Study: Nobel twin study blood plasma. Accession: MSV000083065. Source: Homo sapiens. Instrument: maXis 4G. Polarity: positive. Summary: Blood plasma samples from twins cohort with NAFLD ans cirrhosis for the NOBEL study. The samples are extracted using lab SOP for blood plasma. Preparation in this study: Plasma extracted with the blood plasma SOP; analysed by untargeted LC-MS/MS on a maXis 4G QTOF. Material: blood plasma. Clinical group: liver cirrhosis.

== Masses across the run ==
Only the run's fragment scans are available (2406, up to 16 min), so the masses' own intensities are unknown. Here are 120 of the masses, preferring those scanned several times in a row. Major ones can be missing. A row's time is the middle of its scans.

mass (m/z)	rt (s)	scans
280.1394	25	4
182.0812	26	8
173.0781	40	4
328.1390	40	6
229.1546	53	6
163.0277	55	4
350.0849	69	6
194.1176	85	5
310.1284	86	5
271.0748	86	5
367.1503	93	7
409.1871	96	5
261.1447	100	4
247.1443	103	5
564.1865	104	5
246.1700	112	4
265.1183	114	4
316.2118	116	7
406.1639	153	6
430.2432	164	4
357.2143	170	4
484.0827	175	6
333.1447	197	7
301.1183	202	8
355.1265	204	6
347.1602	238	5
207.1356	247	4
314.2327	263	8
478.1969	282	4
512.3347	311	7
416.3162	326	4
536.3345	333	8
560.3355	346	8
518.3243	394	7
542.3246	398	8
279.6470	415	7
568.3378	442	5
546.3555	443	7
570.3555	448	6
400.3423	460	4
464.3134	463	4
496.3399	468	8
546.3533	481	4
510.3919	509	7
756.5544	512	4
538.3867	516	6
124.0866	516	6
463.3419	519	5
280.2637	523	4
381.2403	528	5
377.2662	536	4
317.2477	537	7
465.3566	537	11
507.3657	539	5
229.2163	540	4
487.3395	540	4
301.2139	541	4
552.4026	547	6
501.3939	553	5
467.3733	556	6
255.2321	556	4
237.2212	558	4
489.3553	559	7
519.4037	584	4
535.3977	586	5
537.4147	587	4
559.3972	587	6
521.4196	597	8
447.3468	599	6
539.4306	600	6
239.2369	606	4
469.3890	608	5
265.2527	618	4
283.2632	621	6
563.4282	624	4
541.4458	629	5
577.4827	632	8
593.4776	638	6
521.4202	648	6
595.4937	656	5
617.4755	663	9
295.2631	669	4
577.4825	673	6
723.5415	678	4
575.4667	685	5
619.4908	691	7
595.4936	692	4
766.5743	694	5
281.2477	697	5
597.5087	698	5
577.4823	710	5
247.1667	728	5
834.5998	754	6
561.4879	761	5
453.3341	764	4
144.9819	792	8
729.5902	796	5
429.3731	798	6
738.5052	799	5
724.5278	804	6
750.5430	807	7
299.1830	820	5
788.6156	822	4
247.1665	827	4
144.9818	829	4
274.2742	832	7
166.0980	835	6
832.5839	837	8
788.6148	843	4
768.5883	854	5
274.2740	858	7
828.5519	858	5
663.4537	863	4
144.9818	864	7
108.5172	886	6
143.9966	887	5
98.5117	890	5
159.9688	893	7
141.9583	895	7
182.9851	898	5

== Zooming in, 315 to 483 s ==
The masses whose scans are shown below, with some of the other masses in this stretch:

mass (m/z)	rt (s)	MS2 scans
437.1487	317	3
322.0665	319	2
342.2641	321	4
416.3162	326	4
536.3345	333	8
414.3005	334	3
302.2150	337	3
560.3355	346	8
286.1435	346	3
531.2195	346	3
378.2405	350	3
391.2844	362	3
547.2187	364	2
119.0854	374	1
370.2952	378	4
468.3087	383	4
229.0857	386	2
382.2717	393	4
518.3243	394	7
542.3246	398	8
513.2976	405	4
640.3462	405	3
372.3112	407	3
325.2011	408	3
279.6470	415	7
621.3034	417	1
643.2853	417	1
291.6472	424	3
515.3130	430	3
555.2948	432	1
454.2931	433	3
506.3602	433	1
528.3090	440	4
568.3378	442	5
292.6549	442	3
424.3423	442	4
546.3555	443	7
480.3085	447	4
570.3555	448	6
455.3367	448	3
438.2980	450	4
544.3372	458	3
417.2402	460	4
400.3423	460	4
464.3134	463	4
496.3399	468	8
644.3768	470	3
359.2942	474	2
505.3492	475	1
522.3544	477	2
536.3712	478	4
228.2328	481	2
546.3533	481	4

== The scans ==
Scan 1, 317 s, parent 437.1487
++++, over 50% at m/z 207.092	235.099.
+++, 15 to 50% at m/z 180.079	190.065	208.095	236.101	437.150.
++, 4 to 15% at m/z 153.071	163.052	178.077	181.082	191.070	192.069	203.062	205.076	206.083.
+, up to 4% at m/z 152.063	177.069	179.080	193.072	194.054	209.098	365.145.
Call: Losartan carboxylic acid, C22H21ClN6O2, [M+H]+, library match (level 2). SMILES CCCCc1nc(Cl)c(C(=O)O)n1Cc1ccc(-c2ccccc2-c2nn[nH]n2)cc1. Compound class: Benzenoids / Benzene and substituted derivatives.
Annotated peaks: 437.150: C22H22ClN6O2+ precursor; 235.099: C13H16ClN2+; 206.083: C14H10N2+•; 205.076: C14H9N2+; 203.062: C13H12Cl+; 192.069: C12H13Cl+•; 190.065: C14H8N+; 178.077: C14H10+•; 163.052: C7H12ClO2+

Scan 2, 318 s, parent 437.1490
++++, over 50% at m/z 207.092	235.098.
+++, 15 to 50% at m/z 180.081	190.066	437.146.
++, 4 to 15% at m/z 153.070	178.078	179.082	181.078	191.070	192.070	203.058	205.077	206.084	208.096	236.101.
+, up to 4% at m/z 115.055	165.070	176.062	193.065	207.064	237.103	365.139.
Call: C22H21ClN6O2, [M+H]+: Losartan carboxylic acid or an isomer (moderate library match). c1(-c2ccccc2-c2nn[nH]n2)ccc(Cn2c(CCCC)nc(Cl)c2C(=O)O)cc1. (Benzenoids > Benzene and substituted derivatives).
Annotated peaks: 437.146: C22H22ClN6O2+ precursor; 207.092: C13H16Cl+; 205.077: C13H14Cl+; 203.058: C8H12ClN2O2+; 192.070: C12H13Cl+•; 190.066: C14H8N+; 165.070: C13H9+; 115.055: C9H7+

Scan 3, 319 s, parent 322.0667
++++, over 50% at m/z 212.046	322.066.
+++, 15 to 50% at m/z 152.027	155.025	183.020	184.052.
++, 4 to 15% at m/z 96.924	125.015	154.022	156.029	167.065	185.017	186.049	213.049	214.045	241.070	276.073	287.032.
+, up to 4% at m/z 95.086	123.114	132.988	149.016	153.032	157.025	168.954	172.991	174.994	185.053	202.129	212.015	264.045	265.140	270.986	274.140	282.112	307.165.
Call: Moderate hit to Clopidogrel, c12ccsc1CCN(C(C(=O)OC)c1ccccc1Cl)C2; C16H16ClNO2S as [M+H]+. The formula is firmer than the structure. Belongs to Carboxylic acids and derivatives.
Annotated peaks: 322.066: C16H17ClNO2S+ precursor; 214.045: C10H13ClNS+ (loss of C6H4O2); 212.046: C10H11ClNO2+ (loss of C6H6S); 186.049: C12H10S+•; 185.017: C9H10ClS+ (loss of C7H7NO2); 184.052: C9H11ClNO+ (loss of C7H6OS); 183.020: C9H8ClO2+ (loss of C7H9NS); 155.025: C8H8ClO+ (loss of C8H9NOS); 125.015: C7H6Cl+ (loss of C9H11NO2S)

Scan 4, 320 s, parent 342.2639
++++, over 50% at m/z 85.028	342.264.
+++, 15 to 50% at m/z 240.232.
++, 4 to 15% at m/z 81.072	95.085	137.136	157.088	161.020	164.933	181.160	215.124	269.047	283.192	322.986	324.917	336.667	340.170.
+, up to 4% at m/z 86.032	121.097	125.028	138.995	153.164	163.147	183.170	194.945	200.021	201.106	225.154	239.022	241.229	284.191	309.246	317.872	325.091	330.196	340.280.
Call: Composition C19H36NO4+; not identified further. Class: Fatty Acyls.
Annotated peaks: 342.264: C19H36NO4+ precursor; 240.232: C15H30NO+ (loss of C4H6O3); 163.147: C12H19+ (loss of C7H17NO4); 95.085: C7H11+; 85.028: C4H5O2+

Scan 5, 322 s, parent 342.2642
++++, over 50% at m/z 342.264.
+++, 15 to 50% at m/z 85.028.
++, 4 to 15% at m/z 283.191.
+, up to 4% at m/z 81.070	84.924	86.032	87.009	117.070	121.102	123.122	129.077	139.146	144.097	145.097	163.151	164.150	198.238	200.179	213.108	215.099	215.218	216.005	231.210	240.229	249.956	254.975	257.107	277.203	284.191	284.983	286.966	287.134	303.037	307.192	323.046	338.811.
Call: Composition C19H36NO4+; not identified further. Class: Fatty Acyls.
Annotated peaks: 342.264: C19H36NO4+ precursor; 85.028: C4H5O2+; 81.070: C6H9+

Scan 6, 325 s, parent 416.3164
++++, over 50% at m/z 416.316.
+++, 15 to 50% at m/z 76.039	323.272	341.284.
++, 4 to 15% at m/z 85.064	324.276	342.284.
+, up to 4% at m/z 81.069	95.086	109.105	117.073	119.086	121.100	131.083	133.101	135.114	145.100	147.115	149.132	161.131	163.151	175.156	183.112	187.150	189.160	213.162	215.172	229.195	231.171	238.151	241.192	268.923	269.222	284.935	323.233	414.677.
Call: Composition C26H42NO3+; not identified further. Class: Steroids and steroid derivatives.
Annotated peaks: 416.316: C26H42NO3+ precursor; 341.284: C24H37O+ (loss of C2H5NO2); 323.272: C24H35+ (loss of C2H7NO3); 229.195: C17H25+ (loss of C9H17NO3); 149.132: C11H17+; 145.100: C11H13+; 133.101: C10H13+; 121.100: C9H13+; 95.086: C7H11+; 85.064: C5H9O+; 81.069: C6H9+; 76.039: C2H6NO2+

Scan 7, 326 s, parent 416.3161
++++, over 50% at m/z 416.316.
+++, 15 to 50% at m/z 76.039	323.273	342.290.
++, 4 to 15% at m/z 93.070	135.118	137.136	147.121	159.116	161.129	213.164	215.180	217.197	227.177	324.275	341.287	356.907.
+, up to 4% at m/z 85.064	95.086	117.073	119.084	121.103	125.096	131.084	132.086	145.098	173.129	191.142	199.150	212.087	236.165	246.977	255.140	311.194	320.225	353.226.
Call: Composition C26H42NO3+; not identified further. Class: Steroids and steroid derivatives.
Annotated peaks: 416.316: C26H42NO3+ precursor; 342.290: C24H38O+•; 323.273: C24H35+ (loss of C2H7NO3); 213.164: C16H21+; 191.142: C13H19O+; 159.116: C12H15+; 125.096: C8H13O+; 119.084: C9H11+; 95.086: C7H11+; 93.070: C7H9+; 85.064: C5H9O+; 76.039: C2H6NO2+

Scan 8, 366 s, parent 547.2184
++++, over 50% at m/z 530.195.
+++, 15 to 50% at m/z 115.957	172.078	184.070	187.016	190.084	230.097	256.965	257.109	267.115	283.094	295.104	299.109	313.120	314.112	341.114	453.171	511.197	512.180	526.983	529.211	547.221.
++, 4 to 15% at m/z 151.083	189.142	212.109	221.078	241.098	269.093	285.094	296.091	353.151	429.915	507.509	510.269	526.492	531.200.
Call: Neutral losses: H2O + NH3 to 512.180, 2 H2O to 511.197.

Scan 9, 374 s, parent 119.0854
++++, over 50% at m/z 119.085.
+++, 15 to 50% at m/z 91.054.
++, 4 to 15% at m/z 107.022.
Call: Composition C9H11+; not identified further. This scan alone may not settle the call.
Annotated peaks: 119.085: C9H11+ precursor; 91.054: C7H7+ (loss of C2H4)

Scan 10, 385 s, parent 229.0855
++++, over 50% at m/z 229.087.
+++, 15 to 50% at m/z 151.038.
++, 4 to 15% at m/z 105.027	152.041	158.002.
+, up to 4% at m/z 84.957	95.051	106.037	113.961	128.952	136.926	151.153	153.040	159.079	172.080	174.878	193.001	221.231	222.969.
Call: Ion C14H13O3+, likely [M+H]+ of C14H12O3; structure open.
Ranked candidates for C14H12O3 [M+H]+: 29% oxybenzone, COc1ccc(C(=O)c2ccccc2)c(O)c1; 71% none of these
Annotated peaks: 229.087: C14H13O3+ precursor; 151.038: C8H7O3+ (loss of C6H6)

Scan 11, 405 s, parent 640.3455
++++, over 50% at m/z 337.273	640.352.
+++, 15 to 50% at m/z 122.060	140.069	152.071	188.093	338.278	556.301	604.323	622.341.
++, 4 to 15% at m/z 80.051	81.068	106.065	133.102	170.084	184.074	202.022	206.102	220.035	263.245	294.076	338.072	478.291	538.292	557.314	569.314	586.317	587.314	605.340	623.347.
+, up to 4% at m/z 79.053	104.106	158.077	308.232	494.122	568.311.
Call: Neutral losses: 2 H2O to 604.323, C6H10O5 to 478.291. Small ions: 152.071 C8H10NO2+, 133.102 C10H13+, 122.060 C7H8NO+, 106.065 C7H8N+.

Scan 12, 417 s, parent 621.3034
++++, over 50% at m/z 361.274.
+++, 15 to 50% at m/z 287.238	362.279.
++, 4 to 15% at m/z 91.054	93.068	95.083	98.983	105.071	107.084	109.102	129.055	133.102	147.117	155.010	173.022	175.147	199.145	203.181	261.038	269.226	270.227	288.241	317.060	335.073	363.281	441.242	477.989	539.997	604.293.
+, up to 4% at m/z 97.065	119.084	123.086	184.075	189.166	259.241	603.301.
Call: Likely the lipid LPI 20:4 (C29H49O12P, [M+H]+).
Annotated peaks: 361.274: C23H37O3+; 335.073: C9H20O11P+; 269.226: C20H29+; 261.038: C13H9O6+; 175.147: C13H19+; 155.010: C3H8O5P+; 147.117: C11H15+; 133.102: C10H13+; 105.071: C8H9+; 91.054: C7H7+

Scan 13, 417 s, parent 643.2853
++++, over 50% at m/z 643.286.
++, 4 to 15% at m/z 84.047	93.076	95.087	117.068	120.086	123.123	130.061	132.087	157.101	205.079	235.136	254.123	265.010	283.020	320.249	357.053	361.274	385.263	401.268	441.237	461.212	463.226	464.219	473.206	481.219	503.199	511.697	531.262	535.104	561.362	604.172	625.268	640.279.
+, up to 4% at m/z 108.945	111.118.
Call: Elutes with scan 12, and the two masses fit one molecule, C29H49O12P, as [M+H]+ there and [M+Na]+ here. So this ion is probably C29H49NaO12P+.

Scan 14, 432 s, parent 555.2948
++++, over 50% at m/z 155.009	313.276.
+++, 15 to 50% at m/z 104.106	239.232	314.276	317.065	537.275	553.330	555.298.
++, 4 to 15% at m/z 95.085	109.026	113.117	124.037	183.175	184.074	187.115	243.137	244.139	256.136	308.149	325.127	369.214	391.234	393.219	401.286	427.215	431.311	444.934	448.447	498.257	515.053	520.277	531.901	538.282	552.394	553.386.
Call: Small ions: 95.085 C7H11+.

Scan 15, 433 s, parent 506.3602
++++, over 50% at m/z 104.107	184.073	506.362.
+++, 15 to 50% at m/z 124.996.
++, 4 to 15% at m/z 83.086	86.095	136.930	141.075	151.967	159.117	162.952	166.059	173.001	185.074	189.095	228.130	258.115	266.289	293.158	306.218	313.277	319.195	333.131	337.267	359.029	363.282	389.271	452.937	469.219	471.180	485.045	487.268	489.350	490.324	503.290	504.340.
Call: Composition C26H53NO6P+; not identified further. Class: Glycerophospholipids.
Annotated peaks: 506.362: C26H53NO6P+ precursor; 306.218: C15H33NO3P+; 184.073: C5H15NO4P+; 159.117: C12H15+; 104.107: C5H14NO+; 83.086: C6H11+

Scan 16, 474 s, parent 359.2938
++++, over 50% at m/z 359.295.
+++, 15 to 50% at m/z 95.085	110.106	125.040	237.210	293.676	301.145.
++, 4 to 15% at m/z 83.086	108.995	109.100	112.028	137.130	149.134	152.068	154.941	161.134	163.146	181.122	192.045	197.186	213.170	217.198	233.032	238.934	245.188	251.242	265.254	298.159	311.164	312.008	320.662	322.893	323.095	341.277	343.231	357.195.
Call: Tentative composition C24H39O2+. This scan alone may not settle the call. Much of the strong signal is not assigned to this ion.

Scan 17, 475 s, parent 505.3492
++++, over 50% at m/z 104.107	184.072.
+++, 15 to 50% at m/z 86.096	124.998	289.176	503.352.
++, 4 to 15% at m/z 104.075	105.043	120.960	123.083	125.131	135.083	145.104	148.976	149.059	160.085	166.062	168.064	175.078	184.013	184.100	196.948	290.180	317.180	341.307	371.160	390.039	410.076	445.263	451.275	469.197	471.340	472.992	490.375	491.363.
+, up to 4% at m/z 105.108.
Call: Small ions: 104.107 C5H14NO+, 86.096 C5H12N+. Often a marker: 104.107 (choline); isomers are possible.

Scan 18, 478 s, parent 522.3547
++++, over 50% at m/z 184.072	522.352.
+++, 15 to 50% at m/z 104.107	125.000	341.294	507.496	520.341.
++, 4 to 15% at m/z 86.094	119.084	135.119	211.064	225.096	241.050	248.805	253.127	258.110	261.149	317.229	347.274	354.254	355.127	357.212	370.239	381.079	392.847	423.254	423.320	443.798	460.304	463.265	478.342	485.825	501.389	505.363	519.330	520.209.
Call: lysophosphatidylcholine; LPC 18:1; C26H52NO7P; [M+H]+.
Annotated peaks: 522.352: C26H53NO7P+ precursor; 423.320: C22H48O5P+ (loss of C4H5NO2); 261.149: C16H21O3+; 258.110: C8H21NO6P+; 184.072: C5H15NO4P+; 125.000: C2H6O4P+; 119.084: C9H11+; 104.107: C5H14NO+

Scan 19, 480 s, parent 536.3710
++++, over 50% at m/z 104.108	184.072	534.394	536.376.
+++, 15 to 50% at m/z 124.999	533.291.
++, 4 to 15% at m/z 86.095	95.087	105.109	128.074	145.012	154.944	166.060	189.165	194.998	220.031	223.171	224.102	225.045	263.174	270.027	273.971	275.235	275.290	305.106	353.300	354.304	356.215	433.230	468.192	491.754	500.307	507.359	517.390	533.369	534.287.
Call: lysophosphatidylcholine; LPC 19:1; C27H54NO7P; [M+H]+.
Annotated peaks: 184.072: C5H15NO4P+; 124.999: C2H6O4P+

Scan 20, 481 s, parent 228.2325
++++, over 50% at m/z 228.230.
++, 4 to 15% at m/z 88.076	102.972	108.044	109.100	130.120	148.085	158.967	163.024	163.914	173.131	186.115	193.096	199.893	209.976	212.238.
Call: Tentative composition C14H30NO+. This scan alone may not settle the call.

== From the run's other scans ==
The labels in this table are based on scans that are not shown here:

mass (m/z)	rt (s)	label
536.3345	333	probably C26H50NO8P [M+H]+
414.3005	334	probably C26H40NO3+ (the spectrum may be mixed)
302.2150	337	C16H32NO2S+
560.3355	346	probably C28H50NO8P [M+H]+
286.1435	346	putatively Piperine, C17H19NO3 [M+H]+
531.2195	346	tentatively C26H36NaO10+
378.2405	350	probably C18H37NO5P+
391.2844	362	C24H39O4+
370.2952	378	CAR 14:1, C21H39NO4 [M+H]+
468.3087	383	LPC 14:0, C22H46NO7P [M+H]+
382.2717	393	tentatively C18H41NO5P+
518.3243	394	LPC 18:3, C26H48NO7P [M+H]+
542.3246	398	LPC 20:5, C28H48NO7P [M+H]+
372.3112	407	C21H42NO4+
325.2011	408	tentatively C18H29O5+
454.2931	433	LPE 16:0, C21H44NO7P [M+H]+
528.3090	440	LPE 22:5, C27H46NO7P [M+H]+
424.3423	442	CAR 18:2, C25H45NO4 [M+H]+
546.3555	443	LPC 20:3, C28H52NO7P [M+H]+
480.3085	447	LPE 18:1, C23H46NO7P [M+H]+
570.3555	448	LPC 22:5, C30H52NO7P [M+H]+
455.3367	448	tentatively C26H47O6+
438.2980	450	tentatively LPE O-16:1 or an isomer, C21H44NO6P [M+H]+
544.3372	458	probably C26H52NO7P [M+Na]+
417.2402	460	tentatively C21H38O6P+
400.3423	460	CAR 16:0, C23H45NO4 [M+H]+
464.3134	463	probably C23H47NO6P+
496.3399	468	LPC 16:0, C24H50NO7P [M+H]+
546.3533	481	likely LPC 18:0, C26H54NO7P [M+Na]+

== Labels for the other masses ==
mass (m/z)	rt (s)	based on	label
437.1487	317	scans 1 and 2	putatively Losartan carboxylic acid, C22H21ClN6O2 [M+H]+
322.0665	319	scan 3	tentatively Clopidogrel or an isomer, C16H16ClNO2S [M+H]+
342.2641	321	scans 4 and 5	C19H36NO4+
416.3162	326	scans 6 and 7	C26H42NO3+
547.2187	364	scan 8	no label
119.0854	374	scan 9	probably C9H11+
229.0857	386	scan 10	probably C14H12O3 [M+H]+
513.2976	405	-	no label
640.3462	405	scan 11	no label
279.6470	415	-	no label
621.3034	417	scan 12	likely LPI 20:4, C29H49O12P [M+H]+
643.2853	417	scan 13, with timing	probably [M+Na]+ of the molecule that gives 621.3034 (likely LPI 20:4)
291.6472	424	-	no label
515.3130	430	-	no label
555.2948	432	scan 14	no label
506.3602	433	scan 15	C26H53NO6P+
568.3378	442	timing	probably [M+Na]+ of the molecule that gives 546.3555 (LPC 20:3)
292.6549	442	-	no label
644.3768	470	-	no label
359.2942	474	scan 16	tentatively C24H39O2+ (the spectrum may be mixed)
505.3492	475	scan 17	no label
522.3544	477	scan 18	LPC 18:1, C26H52NO7P [M+H]+
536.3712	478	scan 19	LPC 19:1, C27H54NO7P [M+H]+
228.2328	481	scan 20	tentatively C14H30NO+

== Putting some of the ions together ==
- At 417 s, 2 masses probably come from one molecule, likely LPI 20:4 (C29H49O12P): 621.3034 [M+H]+ and 643.2853 [M+Na]+.
- At 443 s, 2 masses probably come from one molecule, LPC 20:3 (C28H52NO7P): 546.3555 [M+H]+ and 568.3378 [M+Na]+.